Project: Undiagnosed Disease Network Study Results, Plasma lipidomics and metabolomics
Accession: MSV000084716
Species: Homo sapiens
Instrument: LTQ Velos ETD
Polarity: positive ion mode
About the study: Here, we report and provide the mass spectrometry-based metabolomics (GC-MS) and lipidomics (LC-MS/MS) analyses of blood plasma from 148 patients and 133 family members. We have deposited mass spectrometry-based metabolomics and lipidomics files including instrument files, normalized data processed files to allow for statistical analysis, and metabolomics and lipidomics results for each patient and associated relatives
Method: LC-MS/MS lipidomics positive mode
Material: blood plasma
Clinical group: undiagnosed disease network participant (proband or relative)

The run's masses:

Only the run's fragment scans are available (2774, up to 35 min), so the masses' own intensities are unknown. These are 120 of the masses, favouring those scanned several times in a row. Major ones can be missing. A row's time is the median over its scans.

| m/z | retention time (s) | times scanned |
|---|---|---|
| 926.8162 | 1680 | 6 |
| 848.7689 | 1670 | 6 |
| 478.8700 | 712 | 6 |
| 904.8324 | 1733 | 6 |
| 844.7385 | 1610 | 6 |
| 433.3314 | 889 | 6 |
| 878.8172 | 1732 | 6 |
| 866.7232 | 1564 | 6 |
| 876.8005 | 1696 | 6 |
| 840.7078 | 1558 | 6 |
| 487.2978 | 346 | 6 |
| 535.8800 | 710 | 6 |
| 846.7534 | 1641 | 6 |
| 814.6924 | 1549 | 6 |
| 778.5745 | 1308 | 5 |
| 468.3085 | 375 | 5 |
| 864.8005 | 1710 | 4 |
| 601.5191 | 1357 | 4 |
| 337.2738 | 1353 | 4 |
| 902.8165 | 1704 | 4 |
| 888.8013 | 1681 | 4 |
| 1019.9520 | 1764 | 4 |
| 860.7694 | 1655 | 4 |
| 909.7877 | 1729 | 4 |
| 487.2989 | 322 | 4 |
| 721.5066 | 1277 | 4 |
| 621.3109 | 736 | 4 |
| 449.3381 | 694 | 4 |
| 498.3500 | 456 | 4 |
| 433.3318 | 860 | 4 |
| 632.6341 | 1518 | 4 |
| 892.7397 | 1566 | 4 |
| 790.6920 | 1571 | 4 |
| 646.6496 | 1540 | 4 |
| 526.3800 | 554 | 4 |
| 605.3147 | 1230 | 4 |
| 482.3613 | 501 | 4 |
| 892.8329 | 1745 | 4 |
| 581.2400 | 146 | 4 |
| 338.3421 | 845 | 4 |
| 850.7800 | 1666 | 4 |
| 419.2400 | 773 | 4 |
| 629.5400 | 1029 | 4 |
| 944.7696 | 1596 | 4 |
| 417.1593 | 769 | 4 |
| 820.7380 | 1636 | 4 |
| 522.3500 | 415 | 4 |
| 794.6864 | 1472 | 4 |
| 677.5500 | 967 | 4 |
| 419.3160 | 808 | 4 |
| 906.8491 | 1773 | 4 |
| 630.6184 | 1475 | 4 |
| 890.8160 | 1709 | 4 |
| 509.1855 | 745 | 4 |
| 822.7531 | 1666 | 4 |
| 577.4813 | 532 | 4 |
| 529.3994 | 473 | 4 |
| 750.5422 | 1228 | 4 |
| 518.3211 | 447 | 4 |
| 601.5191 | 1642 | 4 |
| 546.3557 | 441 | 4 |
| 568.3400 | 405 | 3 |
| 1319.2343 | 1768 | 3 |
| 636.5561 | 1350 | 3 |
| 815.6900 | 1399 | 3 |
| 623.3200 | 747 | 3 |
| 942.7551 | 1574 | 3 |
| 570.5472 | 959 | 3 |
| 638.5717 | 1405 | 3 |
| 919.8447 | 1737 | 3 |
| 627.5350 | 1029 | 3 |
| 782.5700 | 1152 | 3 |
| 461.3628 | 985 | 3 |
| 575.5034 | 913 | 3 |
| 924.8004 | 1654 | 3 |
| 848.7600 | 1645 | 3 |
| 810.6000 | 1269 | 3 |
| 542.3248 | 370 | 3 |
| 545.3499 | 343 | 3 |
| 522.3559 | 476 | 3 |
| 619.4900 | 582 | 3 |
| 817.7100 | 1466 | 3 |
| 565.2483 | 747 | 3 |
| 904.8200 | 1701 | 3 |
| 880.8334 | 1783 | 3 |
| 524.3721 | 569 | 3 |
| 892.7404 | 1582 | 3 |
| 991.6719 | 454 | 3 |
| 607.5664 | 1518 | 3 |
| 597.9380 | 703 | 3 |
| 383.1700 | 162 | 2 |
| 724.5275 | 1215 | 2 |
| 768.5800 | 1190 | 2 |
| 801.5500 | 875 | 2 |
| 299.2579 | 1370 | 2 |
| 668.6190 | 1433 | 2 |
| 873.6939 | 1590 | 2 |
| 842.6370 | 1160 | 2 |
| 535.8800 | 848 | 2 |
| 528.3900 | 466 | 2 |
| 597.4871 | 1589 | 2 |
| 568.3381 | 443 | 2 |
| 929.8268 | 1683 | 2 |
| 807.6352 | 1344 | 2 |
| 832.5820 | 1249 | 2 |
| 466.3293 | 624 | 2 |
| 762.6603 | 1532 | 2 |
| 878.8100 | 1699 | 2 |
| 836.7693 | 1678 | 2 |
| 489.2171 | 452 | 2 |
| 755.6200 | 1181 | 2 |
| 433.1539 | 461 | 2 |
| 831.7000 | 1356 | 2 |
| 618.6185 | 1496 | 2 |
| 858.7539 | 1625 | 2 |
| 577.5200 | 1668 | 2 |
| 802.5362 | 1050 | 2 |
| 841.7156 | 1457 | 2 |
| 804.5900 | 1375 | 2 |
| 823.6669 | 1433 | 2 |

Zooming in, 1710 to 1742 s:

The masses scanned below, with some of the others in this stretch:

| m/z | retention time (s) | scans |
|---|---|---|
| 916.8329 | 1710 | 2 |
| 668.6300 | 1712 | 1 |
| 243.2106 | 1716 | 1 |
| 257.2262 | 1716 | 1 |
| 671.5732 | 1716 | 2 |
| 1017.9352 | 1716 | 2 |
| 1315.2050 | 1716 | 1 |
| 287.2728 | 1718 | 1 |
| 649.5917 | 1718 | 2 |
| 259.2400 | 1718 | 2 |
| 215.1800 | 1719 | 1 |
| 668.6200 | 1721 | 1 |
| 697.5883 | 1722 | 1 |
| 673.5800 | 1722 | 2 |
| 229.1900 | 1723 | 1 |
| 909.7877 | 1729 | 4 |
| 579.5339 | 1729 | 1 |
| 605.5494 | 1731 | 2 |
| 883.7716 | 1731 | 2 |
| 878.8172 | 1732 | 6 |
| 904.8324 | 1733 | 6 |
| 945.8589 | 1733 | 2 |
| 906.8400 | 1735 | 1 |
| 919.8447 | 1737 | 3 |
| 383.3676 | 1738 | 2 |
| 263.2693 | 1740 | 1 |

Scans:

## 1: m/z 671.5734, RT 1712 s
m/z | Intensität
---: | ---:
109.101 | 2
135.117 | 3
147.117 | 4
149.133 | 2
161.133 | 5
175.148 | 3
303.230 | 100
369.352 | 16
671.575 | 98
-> Level 3: C45H76O2 | [M+Na]+ | CE 18:2 or isomer. Double-bond position and branching are not determined.
Annotated peaks:
- 161.133 = C12H17+
- 303.230 = C18H32NaO2+
- 369.352 = C27H45+
- 671.575 = C45H76NaO2+ (precursor)

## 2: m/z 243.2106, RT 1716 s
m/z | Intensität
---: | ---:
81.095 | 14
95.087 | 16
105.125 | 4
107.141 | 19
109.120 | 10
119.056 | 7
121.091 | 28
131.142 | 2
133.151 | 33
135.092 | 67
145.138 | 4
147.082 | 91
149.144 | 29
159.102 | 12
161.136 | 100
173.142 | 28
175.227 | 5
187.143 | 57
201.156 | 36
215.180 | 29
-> Composition C18H27+; not identified further. A better scan would help confirm this. Some main peaks are unassigned, so the spectrum may be mixed.

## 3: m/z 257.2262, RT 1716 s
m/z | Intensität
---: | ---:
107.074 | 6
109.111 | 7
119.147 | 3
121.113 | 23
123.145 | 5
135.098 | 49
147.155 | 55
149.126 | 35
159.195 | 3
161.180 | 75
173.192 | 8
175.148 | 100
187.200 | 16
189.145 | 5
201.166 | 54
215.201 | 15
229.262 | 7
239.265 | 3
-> Composition C19H29+; not identified further. A better scan would help confirm this. Some main peaks are unassigned, so the spectrum may be mixed.

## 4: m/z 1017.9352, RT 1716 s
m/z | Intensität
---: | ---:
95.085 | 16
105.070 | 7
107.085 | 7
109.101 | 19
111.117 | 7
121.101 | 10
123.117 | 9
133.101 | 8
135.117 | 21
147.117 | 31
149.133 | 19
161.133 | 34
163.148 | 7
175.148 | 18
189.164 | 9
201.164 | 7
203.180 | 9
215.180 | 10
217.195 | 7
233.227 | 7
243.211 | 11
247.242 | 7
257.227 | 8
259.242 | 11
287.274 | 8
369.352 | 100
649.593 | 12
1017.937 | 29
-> Fragments with one fitting formula: 163.148 C12H19+, 161.133 C12H17+, 149.133 C11H17+, 147.117 C11H15+, 135.117 C10H15+, 133.101 C10H13+, 123.117 C9H15+, 121.101 C9H13+, 111.117 C8H15+, 109.101 C8H13+, 107.085 C8H11+, 105.070 C8H9+, 95.085 C7H11+.

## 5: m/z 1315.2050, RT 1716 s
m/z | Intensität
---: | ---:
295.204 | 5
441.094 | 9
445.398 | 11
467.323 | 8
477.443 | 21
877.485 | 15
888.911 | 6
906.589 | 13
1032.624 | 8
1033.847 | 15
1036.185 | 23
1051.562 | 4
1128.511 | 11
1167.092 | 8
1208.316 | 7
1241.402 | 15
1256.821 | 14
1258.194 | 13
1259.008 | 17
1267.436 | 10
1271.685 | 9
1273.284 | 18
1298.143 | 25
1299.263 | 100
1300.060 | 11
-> Best ion formula, uncertain: C90H156NO4+. Another ion of the same compound would help confirm this. Some main peaks are unassigned, so the spectrum may be mixed.

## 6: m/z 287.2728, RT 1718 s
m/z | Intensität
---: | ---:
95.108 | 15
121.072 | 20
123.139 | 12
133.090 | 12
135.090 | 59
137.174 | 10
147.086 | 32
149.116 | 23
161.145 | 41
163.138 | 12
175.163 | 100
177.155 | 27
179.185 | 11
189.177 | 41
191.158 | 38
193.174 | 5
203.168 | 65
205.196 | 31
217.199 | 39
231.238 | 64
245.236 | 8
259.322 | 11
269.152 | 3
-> Composition C21H35+; not identified further. A better scan would help confirm this. Some main peaks are unassigned, so the spectrum may be mixed.

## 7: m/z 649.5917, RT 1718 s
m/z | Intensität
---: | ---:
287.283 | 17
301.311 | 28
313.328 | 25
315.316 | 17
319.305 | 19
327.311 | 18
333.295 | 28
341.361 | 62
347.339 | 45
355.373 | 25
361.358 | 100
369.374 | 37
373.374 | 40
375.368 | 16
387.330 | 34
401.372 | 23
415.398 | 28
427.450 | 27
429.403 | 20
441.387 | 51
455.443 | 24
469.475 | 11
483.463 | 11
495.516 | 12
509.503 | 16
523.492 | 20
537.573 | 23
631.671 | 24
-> Appears at about the same time as scan 1, and the two masses fit one molecule, C45H76O2, as [M+Na]+ there and [M+H]+ here. The ion is then C45H77O2+.

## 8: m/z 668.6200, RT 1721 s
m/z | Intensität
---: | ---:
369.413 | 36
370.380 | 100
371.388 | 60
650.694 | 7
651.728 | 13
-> Best ion formula, uncertain: C41H82NO5+.
Annotated peaks:
- 371.388 = C24H51O2+

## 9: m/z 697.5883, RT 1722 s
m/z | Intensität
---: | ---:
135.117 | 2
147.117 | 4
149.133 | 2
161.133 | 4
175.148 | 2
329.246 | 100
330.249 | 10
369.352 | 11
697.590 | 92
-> Likely formula C47H78O2 ([M+Na]+, ion C47H78NaO2+). (p = 0.95).
Annotated peaks:
- 161.133 = C12H17+
- 329.246 = C20H34NaO2+
- 369.352 = C27H45+
- 697.590 = C47H78NaO2+ (precursor)

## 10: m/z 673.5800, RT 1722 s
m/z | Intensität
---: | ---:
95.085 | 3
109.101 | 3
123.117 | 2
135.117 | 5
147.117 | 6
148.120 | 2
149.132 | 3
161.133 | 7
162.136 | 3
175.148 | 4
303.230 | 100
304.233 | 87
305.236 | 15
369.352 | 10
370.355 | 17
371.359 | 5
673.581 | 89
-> A weak lead: CE 18:2, C45H76O2, [M+Na]+. What was isolated is the M+2 isotope of that ion. (p = 0.52)

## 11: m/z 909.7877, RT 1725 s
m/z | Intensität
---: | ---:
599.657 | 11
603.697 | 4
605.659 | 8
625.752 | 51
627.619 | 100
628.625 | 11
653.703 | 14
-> Best ion formula, uncertain: C57H106NaO6+. Another ion of the same compound would help confirm this.

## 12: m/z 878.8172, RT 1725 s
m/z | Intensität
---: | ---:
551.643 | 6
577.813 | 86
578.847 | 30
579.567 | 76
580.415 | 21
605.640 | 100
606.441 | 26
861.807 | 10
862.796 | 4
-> Best ion formula, uncertain: C55H108NO6+.

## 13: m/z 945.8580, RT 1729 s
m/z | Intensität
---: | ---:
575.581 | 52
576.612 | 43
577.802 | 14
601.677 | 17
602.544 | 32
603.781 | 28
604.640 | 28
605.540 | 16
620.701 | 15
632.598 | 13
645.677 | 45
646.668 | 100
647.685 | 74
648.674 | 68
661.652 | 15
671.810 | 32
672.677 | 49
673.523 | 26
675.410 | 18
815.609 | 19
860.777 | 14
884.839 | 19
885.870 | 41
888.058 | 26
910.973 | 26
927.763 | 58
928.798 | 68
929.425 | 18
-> Best ion formula, uncertain: C59H113N2O6+. Another ion of the same compound would help confirm this.

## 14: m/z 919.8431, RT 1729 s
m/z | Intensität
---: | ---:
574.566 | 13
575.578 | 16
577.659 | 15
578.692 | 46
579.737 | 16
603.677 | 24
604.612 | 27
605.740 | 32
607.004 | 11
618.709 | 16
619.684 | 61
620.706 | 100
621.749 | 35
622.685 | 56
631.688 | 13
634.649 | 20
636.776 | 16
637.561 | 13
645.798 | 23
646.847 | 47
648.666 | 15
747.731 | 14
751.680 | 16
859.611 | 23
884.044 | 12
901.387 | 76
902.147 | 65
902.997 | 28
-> Composition C57H111N2O6+; not identified further. Another ion of the same compound would help confirm this.

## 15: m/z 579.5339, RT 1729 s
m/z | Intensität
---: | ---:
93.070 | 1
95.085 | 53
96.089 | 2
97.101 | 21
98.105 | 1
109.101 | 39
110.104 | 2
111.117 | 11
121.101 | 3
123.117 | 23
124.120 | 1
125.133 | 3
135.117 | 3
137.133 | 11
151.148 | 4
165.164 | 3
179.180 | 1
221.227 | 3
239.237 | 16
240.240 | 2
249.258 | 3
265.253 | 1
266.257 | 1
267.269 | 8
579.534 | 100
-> Best ion formula, uncertain: C37H71O4+.
Annotated peaks:
- 95.085 = C7H11+
- 97.101 = C7H13+
- 109.101 = C8H13+
- 111.117 = C8H15+
- 121.101 = C9H13+
- 123.117 = C9H15+
- 125.133 = C9H17+
- 135.117 = C10H15+
- 137.133 = C10H17+
- 151.148 = C11H19+
- 165.164 = C12H21+
- 221.227 = C16H29+
- 239.237 = C16H31O+
- 249.258 = C18H33+
- 267.269 = C18H35O+
- 579.534 = C37H71O4+ (precursor)

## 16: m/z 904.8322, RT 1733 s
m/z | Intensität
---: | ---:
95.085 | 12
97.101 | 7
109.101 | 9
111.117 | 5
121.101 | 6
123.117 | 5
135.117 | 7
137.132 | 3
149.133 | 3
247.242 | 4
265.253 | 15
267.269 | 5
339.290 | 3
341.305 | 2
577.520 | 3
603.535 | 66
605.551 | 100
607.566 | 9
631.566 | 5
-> triacylglycerol; TG 54:2; C57H106O6; [M+NH4]+.
Annotated peaks:
- 95.085 = C7H11+
- 97.101 = C7H13+
- 109.101 = C8H13+
- 111.117 = C8H15+
- 121.101 = C9H13+
- 123.117 = C9H15+
- 135.117 = C10H15+
- 247.242 = C18H31+
- 265.253 = C18H33O+
- 267.269 = C18H35O+
- 603.535 = C39H71O4+
- 605.551 = C39H73O4+
- 607.566 = C39H75O4+
- 631.566 = C41H75O4+

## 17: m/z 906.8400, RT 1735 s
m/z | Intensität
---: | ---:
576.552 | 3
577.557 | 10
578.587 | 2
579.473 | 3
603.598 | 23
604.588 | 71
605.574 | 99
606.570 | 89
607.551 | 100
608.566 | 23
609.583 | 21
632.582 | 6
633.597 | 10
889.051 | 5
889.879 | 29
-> Best ion formula, uncertain: C57H110NO6+. What was isolated is the M+2 isotope of that ion. (p = 0.82)

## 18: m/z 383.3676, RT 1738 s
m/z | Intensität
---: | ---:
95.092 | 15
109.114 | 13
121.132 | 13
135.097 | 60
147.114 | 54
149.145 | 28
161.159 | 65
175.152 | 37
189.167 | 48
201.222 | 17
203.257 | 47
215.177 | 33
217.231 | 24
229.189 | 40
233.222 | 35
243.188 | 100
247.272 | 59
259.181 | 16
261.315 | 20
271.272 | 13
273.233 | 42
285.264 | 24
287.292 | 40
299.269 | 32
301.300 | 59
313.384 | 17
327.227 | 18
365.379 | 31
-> Composition C28H47+; not identified further. A better scan would help confirm this.

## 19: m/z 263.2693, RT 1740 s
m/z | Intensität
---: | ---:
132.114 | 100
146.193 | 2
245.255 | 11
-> Best ion formula, uncertain: C14H35N2O2+. A better scan would help confirm this. (p = 0.73)

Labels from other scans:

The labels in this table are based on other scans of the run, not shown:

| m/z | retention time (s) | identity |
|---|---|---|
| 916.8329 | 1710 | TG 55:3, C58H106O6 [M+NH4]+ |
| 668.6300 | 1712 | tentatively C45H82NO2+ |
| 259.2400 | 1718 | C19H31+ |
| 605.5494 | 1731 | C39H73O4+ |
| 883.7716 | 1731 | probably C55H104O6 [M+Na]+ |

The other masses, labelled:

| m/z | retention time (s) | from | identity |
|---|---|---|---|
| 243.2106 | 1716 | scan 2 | probably C18H27+ (the spectrum may be mixed) |
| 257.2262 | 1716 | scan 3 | probably C19H29+ (the spectrum may be mixed) |
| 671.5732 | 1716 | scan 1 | tentatively CE 18:2 or an isomer, C45H76O2 [M+Na]+ |
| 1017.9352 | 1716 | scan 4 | unassigned |
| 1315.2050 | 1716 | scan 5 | tentatively C90H156NO4+ (the spectrum may be mixed) |
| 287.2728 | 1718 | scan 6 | probably C21H35+ (the spectrum may be mixed) |
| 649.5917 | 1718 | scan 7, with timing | probably [M+H]+ of the molecule that gives 671.5732 (tentatively CE 18:2 or an isomer) |
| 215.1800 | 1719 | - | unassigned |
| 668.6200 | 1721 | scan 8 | tentatively C41H82NO5+ |
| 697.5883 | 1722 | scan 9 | probably C47H78O2 [M+Na]+ |
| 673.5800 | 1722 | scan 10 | perhaps an isotope peak of C45H76NaO2+ |
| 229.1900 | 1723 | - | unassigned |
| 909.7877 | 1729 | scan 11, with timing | probably [M+Na]+ of the molecule that gives 904.8324 (TG 54:2) |
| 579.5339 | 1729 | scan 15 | tentatively C37H71O4+ |
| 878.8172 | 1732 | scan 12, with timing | probably [M+NH4]+ of the molecule that gives 883.7716 (C55H104O6) |
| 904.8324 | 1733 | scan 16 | TG 54:2, C57H106O6 [M+NH4]+ |
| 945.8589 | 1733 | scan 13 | tentatively C59H113N2O6+ |
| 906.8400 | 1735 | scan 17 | perhaps an isotope peak of C57H110NO6+ |
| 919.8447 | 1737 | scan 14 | probably C57H111N2O6+ |
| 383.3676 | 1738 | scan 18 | probably C28H47+ |
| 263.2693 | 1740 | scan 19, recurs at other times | tentatively C14H35N2O2+ (perhaps background, or a peak's tail) |

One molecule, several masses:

- At 1716 s, 2 masses probably come from one molecule, tentatively CE 18:2 or an isomer (C45H76O2): 671.5732 [M+Na]+ and 649.5917 [M+H]+.
- At 1731 s, 2 masses probably come from one molecule, C55H104O6: 883.7716 [M+Na]+ and 878.8172 [M+NH4]+.
- At 1733 s, 2 masses probably come from one molecule, TG 54:2 (C57H106O6): 904.8324 [M+NH4]+ and 909.7877 [M+Na]+.